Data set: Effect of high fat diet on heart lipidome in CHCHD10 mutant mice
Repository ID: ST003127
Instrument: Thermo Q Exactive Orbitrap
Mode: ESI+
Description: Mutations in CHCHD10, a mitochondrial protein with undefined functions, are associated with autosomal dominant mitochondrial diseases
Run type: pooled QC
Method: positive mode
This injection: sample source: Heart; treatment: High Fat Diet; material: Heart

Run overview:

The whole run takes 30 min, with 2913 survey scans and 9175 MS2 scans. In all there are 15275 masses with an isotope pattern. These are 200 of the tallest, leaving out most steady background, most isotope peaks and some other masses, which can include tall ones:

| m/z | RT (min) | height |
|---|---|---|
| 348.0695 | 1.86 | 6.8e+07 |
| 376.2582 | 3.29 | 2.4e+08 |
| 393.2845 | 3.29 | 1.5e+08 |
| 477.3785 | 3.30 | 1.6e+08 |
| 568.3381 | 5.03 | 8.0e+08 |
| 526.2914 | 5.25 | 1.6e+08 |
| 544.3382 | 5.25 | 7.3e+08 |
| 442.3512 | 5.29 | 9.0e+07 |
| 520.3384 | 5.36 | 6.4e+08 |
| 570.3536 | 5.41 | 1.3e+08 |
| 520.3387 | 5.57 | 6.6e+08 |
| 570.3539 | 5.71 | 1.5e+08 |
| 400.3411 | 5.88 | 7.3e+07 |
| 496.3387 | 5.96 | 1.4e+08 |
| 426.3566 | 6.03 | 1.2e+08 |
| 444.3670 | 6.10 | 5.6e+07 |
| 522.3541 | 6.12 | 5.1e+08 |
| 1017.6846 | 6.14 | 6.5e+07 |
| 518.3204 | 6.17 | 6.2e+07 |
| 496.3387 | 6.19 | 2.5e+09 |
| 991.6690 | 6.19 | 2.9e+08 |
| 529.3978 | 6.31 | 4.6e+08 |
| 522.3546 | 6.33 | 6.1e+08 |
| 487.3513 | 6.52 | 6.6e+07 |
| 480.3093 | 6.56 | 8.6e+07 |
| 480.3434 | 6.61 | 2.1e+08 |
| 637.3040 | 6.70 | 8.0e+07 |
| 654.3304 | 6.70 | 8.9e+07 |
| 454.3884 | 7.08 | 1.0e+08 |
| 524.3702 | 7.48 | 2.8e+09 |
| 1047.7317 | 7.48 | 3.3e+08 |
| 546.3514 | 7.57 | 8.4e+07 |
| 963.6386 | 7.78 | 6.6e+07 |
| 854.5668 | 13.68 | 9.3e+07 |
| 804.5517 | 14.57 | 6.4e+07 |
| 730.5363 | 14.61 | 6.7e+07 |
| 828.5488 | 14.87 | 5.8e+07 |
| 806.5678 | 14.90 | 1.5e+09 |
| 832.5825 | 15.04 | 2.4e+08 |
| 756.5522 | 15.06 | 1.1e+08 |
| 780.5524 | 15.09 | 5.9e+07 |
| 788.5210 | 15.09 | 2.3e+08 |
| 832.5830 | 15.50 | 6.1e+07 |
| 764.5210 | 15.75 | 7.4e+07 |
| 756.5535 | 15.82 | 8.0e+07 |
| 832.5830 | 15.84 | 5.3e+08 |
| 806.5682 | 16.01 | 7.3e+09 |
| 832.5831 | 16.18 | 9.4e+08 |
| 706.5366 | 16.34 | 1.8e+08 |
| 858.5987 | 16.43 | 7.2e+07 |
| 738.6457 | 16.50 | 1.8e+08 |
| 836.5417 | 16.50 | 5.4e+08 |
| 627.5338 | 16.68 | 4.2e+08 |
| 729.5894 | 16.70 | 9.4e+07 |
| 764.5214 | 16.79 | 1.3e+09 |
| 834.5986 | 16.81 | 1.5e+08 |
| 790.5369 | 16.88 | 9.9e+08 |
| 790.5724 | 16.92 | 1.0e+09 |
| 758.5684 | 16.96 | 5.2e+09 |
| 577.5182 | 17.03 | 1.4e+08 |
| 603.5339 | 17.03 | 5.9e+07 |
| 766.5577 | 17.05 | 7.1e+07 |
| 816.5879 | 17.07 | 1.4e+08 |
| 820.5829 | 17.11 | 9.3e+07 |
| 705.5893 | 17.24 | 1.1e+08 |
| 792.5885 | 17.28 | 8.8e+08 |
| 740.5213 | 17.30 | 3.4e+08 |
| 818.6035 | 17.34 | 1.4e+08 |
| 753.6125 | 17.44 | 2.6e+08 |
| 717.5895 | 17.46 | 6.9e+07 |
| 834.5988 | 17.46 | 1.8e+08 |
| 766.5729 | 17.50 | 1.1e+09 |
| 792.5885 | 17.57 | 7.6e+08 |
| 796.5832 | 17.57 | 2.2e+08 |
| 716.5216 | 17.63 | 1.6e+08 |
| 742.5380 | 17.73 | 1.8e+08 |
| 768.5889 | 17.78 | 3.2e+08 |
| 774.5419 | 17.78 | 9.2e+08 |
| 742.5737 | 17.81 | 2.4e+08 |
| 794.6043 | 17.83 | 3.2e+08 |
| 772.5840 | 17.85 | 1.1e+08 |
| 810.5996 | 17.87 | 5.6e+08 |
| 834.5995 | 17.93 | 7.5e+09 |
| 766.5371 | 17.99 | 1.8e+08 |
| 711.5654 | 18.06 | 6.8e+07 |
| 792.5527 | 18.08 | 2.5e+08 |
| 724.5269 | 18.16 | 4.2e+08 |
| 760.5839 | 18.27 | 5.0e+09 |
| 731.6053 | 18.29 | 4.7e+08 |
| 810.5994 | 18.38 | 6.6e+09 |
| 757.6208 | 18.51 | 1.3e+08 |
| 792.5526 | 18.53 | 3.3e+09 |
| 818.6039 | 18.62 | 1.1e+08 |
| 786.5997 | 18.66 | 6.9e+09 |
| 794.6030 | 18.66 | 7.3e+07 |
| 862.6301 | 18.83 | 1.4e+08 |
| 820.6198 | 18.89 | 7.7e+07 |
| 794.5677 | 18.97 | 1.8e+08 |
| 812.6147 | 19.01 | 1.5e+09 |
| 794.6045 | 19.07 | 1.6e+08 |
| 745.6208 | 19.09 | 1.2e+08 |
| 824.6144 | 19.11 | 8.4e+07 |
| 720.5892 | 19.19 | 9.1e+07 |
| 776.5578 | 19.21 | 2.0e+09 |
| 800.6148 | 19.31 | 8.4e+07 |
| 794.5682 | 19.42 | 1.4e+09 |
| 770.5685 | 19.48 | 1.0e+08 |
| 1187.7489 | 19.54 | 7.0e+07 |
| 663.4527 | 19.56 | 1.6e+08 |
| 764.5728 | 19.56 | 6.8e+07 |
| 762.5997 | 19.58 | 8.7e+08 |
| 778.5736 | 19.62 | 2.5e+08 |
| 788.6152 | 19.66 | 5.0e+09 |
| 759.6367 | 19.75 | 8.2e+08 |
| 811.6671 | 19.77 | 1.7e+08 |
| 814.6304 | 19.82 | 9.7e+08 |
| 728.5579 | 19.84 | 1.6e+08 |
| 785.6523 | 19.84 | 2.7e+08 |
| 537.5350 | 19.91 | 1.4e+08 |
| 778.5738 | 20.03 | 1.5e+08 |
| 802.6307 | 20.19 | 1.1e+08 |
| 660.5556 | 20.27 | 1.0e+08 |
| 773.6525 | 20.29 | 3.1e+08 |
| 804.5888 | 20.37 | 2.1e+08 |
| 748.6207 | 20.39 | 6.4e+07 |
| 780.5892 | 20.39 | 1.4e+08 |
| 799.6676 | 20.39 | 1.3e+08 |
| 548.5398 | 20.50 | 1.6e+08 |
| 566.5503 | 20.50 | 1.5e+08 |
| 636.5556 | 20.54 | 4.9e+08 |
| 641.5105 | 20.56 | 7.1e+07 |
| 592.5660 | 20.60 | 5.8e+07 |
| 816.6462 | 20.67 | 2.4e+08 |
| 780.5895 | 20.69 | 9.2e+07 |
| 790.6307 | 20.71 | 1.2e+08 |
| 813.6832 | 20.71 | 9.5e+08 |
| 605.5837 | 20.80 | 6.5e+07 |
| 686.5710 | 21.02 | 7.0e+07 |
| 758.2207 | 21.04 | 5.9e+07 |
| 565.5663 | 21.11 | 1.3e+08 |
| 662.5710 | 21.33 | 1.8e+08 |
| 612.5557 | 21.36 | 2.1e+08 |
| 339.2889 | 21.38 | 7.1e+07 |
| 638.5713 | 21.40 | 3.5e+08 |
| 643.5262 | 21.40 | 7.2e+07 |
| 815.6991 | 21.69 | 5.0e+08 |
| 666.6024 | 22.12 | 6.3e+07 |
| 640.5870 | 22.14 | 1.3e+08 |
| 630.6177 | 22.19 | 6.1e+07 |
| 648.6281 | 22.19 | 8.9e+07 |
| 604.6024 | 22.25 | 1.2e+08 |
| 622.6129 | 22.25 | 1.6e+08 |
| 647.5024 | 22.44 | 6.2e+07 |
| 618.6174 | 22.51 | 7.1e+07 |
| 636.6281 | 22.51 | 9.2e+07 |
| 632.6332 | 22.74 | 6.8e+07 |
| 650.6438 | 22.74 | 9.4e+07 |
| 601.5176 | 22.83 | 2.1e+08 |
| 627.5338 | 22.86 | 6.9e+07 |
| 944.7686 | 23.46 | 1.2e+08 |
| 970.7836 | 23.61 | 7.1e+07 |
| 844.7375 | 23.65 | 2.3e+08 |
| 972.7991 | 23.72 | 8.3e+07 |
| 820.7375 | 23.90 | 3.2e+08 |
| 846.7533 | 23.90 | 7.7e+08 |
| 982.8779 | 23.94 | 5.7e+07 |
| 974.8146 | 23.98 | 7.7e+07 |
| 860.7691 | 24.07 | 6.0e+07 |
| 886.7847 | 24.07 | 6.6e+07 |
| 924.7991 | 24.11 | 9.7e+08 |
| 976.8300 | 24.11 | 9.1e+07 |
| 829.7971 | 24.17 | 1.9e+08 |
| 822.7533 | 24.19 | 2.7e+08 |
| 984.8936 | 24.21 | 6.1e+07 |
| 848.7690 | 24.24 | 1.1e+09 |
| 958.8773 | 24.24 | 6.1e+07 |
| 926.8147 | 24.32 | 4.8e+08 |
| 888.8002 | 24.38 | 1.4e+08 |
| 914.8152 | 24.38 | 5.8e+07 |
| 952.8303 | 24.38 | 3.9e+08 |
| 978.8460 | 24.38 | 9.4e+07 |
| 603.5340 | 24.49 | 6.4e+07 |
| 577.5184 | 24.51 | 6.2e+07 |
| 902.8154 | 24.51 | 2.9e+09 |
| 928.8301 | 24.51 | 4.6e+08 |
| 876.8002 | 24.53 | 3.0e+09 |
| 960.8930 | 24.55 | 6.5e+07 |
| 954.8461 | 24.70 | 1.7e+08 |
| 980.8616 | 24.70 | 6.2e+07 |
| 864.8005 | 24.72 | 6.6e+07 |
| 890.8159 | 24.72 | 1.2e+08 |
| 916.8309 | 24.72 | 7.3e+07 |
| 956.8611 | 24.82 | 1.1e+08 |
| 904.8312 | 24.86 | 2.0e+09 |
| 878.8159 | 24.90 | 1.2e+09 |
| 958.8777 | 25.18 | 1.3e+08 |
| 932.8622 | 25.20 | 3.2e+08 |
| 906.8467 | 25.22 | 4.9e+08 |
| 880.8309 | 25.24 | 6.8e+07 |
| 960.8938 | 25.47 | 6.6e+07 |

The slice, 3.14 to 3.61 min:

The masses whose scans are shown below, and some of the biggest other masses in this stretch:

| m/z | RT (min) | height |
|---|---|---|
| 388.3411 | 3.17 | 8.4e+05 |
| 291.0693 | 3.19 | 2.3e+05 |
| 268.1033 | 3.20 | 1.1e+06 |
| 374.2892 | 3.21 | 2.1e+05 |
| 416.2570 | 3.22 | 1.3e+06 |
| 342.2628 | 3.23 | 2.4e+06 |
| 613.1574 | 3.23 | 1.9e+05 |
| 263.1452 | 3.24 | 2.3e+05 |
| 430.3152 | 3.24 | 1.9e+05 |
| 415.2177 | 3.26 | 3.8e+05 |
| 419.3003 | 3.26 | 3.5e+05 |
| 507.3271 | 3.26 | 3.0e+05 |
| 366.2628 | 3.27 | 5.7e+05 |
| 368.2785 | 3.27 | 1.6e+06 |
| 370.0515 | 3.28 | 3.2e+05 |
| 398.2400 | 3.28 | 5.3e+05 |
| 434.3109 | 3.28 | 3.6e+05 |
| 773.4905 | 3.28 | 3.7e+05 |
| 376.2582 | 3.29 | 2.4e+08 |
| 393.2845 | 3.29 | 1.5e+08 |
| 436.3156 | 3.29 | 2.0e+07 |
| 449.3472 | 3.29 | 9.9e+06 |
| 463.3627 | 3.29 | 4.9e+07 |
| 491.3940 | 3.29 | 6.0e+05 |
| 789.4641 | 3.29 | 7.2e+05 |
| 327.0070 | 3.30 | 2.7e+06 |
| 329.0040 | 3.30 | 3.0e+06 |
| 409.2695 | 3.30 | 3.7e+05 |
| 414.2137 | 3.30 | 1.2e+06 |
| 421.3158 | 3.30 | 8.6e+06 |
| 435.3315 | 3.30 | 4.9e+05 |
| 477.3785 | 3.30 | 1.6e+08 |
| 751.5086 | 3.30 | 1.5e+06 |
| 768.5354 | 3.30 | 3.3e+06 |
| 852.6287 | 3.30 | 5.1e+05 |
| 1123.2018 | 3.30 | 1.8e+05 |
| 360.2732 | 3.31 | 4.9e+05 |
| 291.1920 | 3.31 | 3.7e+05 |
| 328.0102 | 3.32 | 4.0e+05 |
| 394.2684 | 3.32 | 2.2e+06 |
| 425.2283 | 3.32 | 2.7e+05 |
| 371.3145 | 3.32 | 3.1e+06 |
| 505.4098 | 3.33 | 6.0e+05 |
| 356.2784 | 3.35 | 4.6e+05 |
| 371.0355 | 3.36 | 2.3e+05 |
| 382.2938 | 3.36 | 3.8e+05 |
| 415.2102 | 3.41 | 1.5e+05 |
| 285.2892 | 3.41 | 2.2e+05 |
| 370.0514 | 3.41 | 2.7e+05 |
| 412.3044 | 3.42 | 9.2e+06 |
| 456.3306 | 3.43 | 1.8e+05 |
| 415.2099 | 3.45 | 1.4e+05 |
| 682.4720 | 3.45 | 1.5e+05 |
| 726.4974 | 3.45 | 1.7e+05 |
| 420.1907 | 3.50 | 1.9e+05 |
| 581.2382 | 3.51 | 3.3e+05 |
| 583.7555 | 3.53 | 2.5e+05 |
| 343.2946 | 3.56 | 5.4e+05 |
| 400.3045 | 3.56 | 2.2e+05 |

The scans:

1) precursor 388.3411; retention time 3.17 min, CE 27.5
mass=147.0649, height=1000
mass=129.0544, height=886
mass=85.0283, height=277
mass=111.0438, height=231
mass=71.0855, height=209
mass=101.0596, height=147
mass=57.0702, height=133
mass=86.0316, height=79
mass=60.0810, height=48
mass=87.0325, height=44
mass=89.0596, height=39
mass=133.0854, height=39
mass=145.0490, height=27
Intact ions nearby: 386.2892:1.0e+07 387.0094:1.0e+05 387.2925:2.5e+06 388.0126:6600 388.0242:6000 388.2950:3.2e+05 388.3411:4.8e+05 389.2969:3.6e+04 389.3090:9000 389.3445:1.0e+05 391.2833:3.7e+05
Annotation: Di(2-ethylhexyl) adipate, CCCCC(CC)COC(=O)CCCCC(=O)OCC(CC)CCCC or a close isomer (C22H42O4, [M+NH4]+). Confidence 0.95.
Ranked candidates for C22H42O4 [M+NH4]+:
- 46% Di(2-ethylhexyl) adipate, CCCCC(CC)COC(=O)CCCCC(=O)OCC(CC)CCCC
- 54% other
Assigned peaks:
- 147.0649 = C6H11O4+
- 129.0544 = C6H9O3+
- 111.0438 = C6H7O2+
- 101.0596 = C5H9O2+
- 85.0283 = C4H5O2+
- 71.0855 = C5H11+
- 57.0702 = C4H9+

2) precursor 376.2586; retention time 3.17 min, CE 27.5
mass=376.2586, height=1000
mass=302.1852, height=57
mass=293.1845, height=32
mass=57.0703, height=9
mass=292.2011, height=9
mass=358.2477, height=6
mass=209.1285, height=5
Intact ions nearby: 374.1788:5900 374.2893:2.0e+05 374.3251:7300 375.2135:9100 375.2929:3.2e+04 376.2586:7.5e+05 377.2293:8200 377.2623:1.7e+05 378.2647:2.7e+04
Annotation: The ion is C21H34N3O3+. Confidence 0.93. Likely class: Benzene and substituted derivatives.
Assigned peaks:
- 376.2586 = C21H34N3O3+ precursor
- 358.2477 = C21H32N3O2+
- 302.1852 = C17H24N3O2+
- 293.1845 = C16H25N2O3+
- 292.2011 = C16H26N3O2+
- 209.1285 = C11H17N2O2+
- 57.0703 = C4H9+

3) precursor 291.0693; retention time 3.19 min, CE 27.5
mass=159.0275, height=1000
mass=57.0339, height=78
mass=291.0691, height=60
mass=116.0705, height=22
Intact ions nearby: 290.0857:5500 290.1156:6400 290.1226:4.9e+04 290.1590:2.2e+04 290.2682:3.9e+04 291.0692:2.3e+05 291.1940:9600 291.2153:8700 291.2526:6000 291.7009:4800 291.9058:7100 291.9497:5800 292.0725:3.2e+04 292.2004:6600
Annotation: Likely Inosine, O=c1nc[nH]c2c1ncn2C1OC(CO)C(O)C1O (C10H12N4O5, [M+Na]+). Confidence 0.72. Likely class: Purine nucleosides.
Ranked candidates for C10H12N4O5 [M+Na]+:
- 72% Inosine, O=c1nc[nH]c2c1ncn2C1OC(CO)C(O)C1O
- 4% Allopurinol riboside, OCC1OC(n2ncc3c(O)ncnc32)C(O)C1O
- 24% other
Assigned peaks:
- 291.0691 = C10H12N4NaO5+ precursor
- 159.0275 = C5H4N4NaO+
- 57.0339 = C3H5O+

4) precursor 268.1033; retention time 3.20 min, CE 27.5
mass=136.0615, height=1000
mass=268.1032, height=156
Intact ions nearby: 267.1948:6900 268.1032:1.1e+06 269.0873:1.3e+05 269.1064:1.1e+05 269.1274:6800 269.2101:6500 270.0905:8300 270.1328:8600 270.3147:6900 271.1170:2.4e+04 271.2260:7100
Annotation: Adenosine, Nc1ncnc2c1ncn2C1OC(CO)C(O)C1O; C10H13N5O4, [M+H]+. No standard was run. Confidence 0.90. Likely class: Purine nucleosides.
Ranked candidates for C10H13N5O4 [M+H]+:
- 90% Adenosine, Nc1ncnc2c1ncn2C1OC(CO)C(O)C1O
- 10% other
Assigned peaks:
- 268.1032 = C10H14N5O4+ precursor
- 136.0615 = C5H6N5+ protonated adenine

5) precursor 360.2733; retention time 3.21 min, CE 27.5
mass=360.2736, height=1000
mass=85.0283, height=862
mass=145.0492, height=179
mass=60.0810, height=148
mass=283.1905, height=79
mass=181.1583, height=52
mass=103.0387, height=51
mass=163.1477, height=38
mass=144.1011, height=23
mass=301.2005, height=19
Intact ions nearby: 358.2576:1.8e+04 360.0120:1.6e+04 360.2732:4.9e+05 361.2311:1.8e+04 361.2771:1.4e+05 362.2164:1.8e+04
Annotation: Level 3: CAR 12:0;O | C19H37NO5 | [M+H]+. The places of the oxygens and of any double bond are not determined.
Assigned peaks:
- 360.2736 = C19H38NO5+ precursor
- 283.1905 = C16H27O4+
- 181.1583 = C12H21O+
- 163.1477 = C12H19+
- 145.0492 = C6H9O4+
- 103.0387 = C4H7O3+
- 85.0283 = C4H5O2+
- 60.0810 = C3H10N+

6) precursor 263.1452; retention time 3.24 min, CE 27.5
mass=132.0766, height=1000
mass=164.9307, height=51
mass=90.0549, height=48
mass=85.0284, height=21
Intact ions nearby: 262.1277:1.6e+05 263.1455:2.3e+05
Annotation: The ion is C8H19N6O4+. Confidence 1.00. Likely class: Carboxylic acids and derivatives.
Assigned peaks:
- 132.0766 = C4H10N3O2+
- 90.0549 = C3H8NO2+

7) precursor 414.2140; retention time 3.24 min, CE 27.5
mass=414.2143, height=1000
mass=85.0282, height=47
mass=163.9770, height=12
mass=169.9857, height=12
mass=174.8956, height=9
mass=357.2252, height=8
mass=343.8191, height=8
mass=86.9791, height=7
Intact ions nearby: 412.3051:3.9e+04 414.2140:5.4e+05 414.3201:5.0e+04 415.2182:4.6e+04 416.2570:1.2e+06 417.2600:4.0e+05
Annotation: Appears at about the same time as scan 2, and together they fit one molecule, C21H33N3O3, as [M+H]+ there and [M+K]+ here. That would make the ion C21H33KN3O3+.

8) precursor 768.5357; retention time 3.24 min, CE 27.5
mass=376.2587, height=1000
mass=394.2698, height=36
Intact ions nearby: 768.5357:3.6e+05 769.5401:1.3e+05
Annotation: Appears at about the same time as scan 2, and the two masses fit one molecule, C21H33N3O3, as [M+H]+ there and [2M+NH4]+ here. [2M+NH4]+ of C21H33N3O3; best candidate, uncertain: CC(C)(C)C(=O)Nc1cc(NC(=O)C(C)(C)C)cc(NC(=O)C(C)(C)C)c1. This ion alone may not settle the call. Confidence 0.69.
Assigned peaks:
- 376.2587 = C21H34N3O3+

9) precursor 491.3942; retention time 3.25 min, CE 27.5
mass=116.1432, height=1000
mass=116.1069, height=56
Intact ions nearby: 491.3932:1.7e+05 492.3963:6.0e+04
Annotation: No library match. Formula candidates: C28H51N4O3+, score 0.62. The first would be C28H50N4O3 as [M+H]+. Assuming C28H51N4O3+: fragments: 116.1432 C7H18N+, 116.1069 C6H14NO+.

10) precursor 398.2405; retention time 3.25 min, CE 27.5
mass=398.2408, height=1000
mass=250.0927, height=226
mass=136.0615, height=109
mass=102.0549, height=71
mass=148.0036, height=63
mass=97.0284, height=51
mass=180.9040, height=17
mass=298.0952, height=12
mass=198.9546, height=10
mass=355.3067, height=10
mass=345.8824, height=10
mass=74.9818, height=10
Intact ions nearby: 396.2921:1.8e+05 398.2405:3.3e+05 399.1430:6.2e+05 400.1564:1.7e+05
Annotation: Elutes with scan 2, and together they fit one molecule, C21H33N3O3, as [M+H]+ there and [M+Na]+ here. The ion is then C21H33N3NaO3+.
Assigned peaks:
- 398.2408 = C21H33N3NaO3+ precursor
- 102.0549 = C4H8NO2+
- 97.0284 = C5H5O2+

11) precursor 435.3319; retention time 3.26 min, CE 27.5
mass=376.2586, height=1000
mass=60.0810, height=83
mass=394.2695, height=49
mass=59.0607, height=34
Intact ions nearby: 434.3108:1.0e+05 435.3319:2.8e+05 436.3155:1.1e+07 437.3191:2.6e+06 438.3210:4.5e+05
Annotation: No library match. Formula candidates: C24H43N4O3+, score 0.51. The first would be C24H42N4O3 as [M+H]+. Assuming C24H43N4O3+: fragments: 376.2586 C21H34N3O3+, 60.0810 C3H10N+. Losses from the precursor: C3H9N to 376.2586.

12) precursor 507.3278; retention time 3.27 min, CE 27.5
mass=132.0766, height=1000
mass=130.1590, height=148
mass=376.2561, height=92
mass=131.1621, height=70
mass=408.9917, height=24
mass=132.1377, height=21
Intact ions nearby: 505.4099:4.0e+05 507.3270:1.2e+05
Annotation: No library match. No formula scored well. Low-mass fragments fit 130.1590 C8H20N+.

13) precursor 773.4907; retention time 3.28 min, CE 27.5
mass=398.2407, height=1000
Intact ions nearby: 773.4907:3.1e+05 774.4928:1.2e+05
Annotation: Comes out with scan 8, and the two masses fit one molecule, C21H33N3O3, as [2M+NH4]+ there and [2M+Na]+ here. [2M+Na]+ of C21H33N3O3; best candidate, uncertain: CC(C)(C)C(=O)Nc1cc(NC(=O)C(C)(C)C)cc(NC(=O)C(C)(C)C)c1. This ion alone may not settle the call. Confidence 0.60.

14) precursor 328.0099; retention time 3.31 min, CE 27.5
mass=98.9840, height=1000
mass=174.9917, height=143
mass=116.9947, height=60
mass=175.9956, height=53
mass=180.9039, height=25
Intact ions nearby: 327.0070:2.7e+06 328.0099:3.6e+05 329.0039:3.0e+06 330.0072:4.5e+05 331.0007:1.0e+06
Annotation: Tentative composition C9H19Cl3O4P+. The selected precursor is its M+1 isotope peak. Confidence 0.56.

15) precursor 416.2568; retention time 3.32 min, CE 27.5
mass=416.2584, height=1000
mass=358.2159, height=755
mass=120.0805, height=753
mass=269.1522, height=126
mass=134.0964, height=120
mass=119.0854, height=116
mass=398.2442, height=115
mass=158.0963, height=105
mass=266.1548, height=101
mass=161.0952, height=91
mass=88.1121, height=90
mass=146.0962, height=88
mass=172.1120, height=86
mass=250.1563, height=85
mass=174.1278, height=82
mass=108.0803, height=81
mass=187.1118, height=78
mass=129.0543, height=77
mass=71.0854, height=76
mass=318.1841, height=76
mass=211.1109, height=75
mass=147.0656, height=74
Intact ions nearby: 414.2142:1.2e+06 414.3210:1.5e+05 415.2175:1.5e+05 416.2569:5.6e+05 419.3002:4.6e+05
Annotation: Likely formula C28H33NO2 ([M+H]+, ion C28H34NO2+). Confidence 0.82. Likely class: Steroids and steroid derivatives.
Ranked candidates for C28H33NO2 [M+H]+:
- 56% Metapristone, CC#CC1(O)CCC2C3CCC4=CC(=O)CCC4=C3C(c3ccc(NC)cc3)CC21C
- 44% other
Assigned peaks:
- 416.2584 = C28H34NO2+ precursor
- 358.2159 = C25H28NO+
- 318.1841 = C22H24NO+
- 269.1522 = C18H21O2+
- 266.1548 = C18H20NO+
- 211.1109 = C15H15O+
- 187.1118 = C13H15O+
- 174.1278 = C12H16N+
- 172.1120 = C12H14N+
- 161.0952 = C11H13O+
- 158.0963 = C11H12N+
- 146.0962 = C10H12N+
- 134.0964 = C9H12N+
- 120.0805 = C8H10N+
- 119.0854 = C9H11+
- 108.0803 = C7H10N+
- 88.1121 = C5H14N+
- 71.0854 = C5H11+

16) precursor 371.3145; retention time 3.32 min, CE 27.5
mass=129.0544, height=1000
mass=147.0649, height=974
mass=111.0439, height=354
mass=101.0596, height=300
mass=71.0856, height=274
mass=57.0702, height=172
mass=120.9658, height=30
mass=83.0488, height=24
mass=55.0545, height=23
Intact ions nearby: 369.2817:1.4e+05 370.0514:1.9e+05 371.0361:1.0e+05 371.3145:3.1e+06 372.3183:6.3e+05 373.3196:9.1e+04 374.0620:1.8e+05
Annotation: Neutral formula C22H42O4 ([M+H]+); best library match Di(2-ethylhexyl) adipate, SMILES CCCCC(CC)COC(=O)CCCCC(=O)OCC(CC)CCCC. Compound class: Fatty Acyls.
Assigned peaks:
- 147.0649 = C6H11O4+
- 129.0544 = C6H9O3+
- 111.0439 = C6H7O2+
- 101.0596 = C5H9O2+
- 71.0856 = C5H11+
- 57.0702 = C4H9+ (piece *CCCC)
- 55.0545 = C4H7+

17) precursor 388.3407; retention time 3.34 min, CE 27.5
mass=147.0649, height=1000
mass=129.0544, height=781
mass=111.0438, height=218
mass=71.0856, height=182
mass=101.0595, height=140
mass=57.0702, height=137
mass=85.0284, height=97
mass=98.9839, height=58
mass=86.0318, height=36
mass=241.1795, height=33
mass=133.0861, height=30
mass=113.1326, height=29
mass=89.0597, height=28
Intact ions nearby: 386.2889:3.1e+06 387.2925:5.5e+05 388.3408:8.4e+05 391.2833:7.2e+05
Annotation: Di(2-ethylhexyl) adipate, CCCCC(CC)COC(=O)CCCCC(=O)OCC(CC)CCCC or a close isomer (C22H42O4, [M+NH4]+). Confidence 0.96.
Ranked candidates for C22H42O4 [M+NH4]+:
- 47% Di(2-ethylhexyl) adipate, CCCCC(CC)COC(=O)CCCCC(=O)OCC(CC)CCCC
- 53% other
Assigned peaks:
- 147.0649 = C6H11O4+
- 129.0544 = C6H9O3+
- 111.0438 = C6H7O2+
- 101.0595 = C5H9O2+
- 85.0284 = C4H5O2+
- 71.0856 = C5H11+
- 57.0702 = C4H9+

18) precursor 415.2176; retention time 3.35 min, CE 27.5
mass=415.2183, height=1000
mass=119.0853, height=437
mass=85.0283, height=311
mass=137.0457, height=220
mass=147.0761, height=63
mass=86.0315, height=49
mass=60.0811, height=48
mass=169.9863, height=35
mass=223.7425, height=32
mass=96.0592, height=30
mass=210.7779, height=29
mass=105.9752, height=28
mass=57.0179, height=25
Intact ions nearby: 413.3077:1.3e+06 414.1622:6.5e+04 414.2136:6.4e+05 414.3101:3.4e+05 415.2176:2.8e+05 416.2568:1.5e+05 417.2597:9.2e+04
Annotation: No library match. No formula scored well. Low-mass fragments fit 147.0761 C5H11N2O3+, 137.0457 C5H5N4O+, 119.0853 C9H11+, 85.0283 C4H5O2+, 60.0811 C3H10N+.

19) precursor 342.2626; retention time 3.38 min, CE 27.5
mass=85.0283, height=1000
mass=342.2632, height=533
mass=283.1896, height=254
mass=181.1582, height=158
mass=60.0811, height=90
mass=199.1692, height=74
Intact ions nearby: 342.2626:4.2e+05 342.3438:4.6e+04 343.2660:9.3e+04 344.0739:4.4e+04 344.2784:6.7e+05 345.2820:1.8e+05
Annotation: acylcarnitine; CAR 12:1; C19H35NO4; [M+H]+. The chain is known only by its carbons and double bonds.
Assigned peaks:
- 342.2632 = C19H36NO4+ precursor
- 283.1896 = C16H27O4+
- 199.1692 = C12H23O2+
- 181.1582 = C12H21O+
- 85.0283 = C4H5O2+
- 60.0811 = C3H10N+

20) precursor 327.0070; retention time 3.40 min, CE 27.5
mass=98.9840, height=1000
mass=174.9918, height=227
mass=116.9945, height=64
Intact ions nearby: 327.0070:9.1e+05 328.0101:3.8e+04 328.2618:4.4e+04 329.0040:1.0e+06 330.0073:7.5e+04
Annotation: Tentative composition C9H19Cl3O4P+. Confidence 0.88. Likely class: Organic phosphoric acids and derivatives.

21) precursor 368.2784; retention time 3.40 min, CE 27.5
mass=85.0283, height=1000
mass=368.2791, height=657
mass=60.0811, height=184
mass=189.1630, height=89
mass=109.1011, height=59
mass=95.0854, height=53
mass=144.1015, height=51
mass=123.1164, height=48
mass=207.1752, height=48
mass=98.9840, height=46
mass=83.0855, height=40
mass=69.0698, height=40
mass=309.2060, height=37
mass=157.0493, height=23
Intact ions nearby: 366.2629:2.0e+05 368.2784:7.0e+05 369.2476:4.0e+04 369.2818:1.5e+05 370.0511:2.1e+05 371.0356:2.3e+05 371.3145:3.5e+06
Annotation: acylcarnitine; CAR 14:2; C21H37NO4; [M+H]+. The chain is known only by its carbons and double bonds.
Assigned peaks:
- 368.2791 = C21H38NO4+ precursor
- 189.1630 = C14H21+
- 144.1015 = C7H14NO2+
- 123.1164 = C9H15+
- 109.1011 = C8H13+
- 95.0854 = C7H11+
- 85.0283 = C4H5O2+
- 83.0855 = C6H11+
- 60.0811 = C3H10N+

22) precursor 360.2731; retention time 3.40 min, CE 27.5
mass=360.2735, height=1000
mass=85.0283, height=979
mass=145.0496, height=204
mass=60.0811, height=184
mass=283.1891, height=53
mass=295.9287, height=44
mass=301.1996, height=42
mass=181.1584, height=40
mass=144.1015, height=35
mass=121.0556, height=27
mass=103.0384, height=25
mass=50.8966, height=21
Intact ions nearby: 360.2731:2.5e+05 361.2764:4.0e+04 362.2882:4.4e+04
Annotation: [M+H]+ of CAR 12:0;O, C19H37NO5 (rule-based lipid annotation). Only the carbons, unsaturation and extra oxygens of the chain are known.
Assigned peaks:
- 360.2735 = C19H38NO5+ precursor
- 301.1996 = C16H29O5+
- 283.1891 = C16H27O4+
- 181.1584 = C12H21O+
- 145.0496 = C6H9O4+
- 85.0283 = C4H5O2+
- 60.0811 = C3H10N+

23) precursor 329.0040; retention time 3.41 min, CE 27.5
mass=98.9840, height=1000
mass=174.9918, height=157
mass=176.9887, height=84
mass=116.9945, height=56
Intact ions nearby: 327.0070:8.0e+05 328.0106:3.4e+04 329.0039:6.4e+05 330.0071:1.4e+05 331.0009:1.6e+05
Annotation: Likely formula C10H14N2O4S2 ([M+K]+, ion C10H14KN2O4S2+). Confidence 1.00. Likely class: Benzene and substituted derivatives.
Assigned peaks:
- 176.9887 = C6H6KN2S+
- 116.9945 = C2H6KO3+
- 98.9840 = C2H4KO2+

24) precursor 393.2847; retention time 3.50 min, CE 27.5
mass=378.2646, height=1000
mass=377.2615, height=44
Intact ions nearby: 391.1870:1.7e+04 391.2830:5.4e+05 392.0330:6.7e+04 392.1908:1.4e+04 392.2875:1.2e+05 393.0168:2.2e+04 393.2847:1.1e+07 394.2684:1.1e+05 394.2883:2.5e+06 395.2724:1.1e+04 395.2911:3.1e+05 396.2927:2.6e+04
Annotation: This mass peaks at the same time as that of scan 8, and the two masses fit one molecule, C21H33N3O3, as [2M+NH4]+ there and [M+NH4]+ here. The ion is then C21H37N4O3+.

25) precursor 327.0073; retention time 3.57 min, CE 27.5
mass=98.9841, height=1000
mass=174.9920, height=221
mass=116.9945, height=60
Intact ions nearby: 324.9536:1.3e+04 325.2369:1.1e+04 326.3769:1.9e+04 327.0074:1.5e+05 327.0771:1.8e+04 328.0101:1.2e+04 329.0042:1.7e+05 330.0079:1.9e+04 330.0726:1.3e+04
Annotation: Tentative composition C9H19Cl3O4P+. Confidence 0.80.
Ranked candidates for C9H18Cl3O4P [M+H]+:
- 33% Tris(2-chloropropyl) phosphate, CC(Cl)COP(=O)(OCC(C)Cl)OCC(C)Cl
- 17% Tris(1-chloro-2-propyl)phosphate, CC(CCl)OP(=O)(OC(C)CCl)OC(C)CCl
- 6% bis(1-chloropropan-2-yl) 2-chloropropyl phosphate, CC(Cl)COP(=O)(OC(C)CCl)OC(C)CCl
- 4% 1-chloropropan-2-yl bis(2-chloropropyl) phosphate, CC(Cl)COP(=O)(OCC(C)Cl)OC(C)CCl
- 4% Tris(3-chloropropyl) phosphate, O=P(OCCCCl)(OCCCCl)OCCCCl
- 36% other

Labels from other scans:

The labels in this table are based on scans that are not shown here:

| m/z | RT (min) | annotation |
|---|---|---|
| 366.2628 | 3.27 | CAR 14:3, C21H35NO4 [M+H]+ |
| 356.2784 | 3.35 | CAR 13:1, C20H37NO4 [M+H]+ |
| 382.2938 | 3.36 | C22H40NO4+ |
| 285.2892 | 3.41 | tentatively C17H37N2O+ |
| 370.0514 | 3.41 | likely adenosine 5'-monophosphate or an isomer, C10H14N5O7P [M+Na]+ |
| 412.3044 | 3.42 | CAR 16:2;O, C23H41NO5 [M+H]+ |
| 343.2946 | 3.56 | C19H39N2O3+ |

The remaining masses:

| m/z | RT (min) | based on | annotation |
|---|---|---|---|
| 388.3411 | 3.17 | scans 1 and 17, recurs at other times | Di(2-ethylhexyl) adipate or an isomer, C22H42O4 [M+NH4]+, usually a lab contaminant (perhaps background, or a peak's tail) |
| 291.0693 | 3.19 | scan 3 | likely Inosine, C10H12N4O5 [M+Na]+ |
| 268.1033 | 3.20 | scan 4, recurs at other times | Adenosine, C10H13N5O4 [M+H]+ (perhaps background, or a peak's tail) |
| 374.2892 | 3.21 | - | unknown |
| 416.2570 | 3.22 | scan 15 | probably C28H33NO2 [M+H]+ |
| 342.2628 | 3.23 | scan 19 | CAR 12:1, C19H35NO4 [M+H]+ |
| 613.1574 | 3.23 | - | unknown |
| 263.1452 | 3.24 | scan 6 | C8H19N6O4+ |
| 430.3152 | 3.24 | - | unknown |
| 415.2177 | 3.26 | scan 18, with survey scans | probably an isotope peak of 414.2137 |
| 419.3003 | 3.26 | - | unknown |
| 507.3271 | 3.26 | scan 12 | unknown |
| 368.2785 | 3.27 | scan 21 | CAR 14:2, C21H37NO4 [M+H]+ |
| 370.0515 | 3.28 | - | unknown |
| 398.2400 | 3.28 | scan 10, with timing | probably [M+Na]+ of the molecule that gives 414.2137 (tentatively C21H33N3O3) |
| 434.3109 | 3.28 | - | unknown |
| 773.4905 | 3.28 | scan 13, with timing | probably [2M+Na]+ of the molecule that gives 768.5354 (C21H33N3O3), usually a lab contaminant |
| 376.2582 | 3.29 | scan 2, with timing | probably [M+H]+ of the molecule that gives 768.5354 (C21H33N3O3), usually a lab contaminant |
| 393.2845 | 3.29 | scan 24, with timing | probably [M+NH4]+ of the molecule that gives 768.5354 (C21H33N3O3), usually a lab contaminant |
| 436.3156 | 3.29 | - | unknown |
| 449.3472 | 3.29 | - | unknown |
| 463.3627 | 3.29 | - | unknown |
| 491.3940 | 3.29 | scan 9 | unknown |
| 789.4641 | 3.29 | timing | probably [2M+K]+ of the molecule that gives 768.5354 (C21H33N3O3), usually a lab contaminant |
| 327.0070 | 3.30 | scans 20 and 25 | tentatively C9H19Cl3O4P+ |
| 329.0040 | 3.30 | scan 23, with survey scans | probably an isotope peak of 327.0070, and not the ion that its scan alone suggests |
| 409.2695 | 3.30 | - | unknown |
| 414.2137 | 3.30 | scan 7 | tentatively C21H33KN3O3+, which with 398.2400 fits [M+K]+ of C21H33N3O3 |
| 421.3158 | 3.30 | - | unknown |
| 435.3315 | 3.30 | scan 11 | unknown |
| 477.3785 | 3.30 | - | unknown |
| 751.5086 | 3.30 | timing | probably [2M+H]+ of the molecule that gives 768.5354 (C21H33N3O3), usually a lab contaminant |
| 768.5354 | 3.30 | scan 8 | tentatively CC(C)(C)C(=O)Nc1cc(NC(=O)C(C)(C)C)cc(NC(=O)C(C)(C)C)c1, C21H33N3O3 [2M+NH4]+, usually a lab contaminant |
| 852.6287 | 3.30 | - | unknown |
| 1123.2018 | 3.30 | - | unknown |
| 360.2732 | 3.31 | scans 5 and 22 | CAR 12:0;O, C19H37NO5 [M+H]+ |
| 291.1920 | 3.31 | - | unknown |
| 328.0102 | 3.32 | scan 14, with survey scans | probably an isotope peak of 327.0070 |
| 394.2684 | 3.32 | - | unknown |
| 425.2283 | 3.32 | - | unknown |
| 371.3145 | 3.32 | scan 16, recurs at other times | putatively Di(2-ethylhexyl) adipate, C22H42O4 [M+H]+, usually a lab contaminant (perhaps background, or a peak's tail) |
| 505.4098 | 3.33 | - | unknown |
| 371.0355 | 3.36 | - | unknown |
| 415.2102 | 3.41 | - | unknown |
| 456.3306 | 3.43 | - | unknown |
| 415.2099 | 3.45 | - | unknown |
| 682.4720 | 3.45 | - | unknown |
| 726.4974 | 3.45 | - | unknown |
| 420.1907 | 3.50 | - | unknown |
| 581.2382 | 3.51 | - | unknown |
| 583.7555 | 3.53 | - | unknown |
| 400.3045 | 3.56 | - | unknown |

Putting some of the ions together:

- At 3.30 min, 6 masses probably come from one molecule, tentatively CC(C)(C)C(=O)Nc1cc(NC(=O)C(C)(C)C)cc(NC(=O)C(C)(C)C)c1 (C21H33N3O3), usually a lab contaminant: 768.5354 [2M+NH4]+, 376.2582 [M+H]+, 393.2845 [M+NH4]+, 751.5086 [2M+H]+, 773.4905 [2M+Na]+ and 789.4641 [2M+K]+.
- At 3.30 min, 2 masses probably come from one molecule, C21H33N3O3: 414.2137 [M+K]+ and 398.2400 [M+Na]+.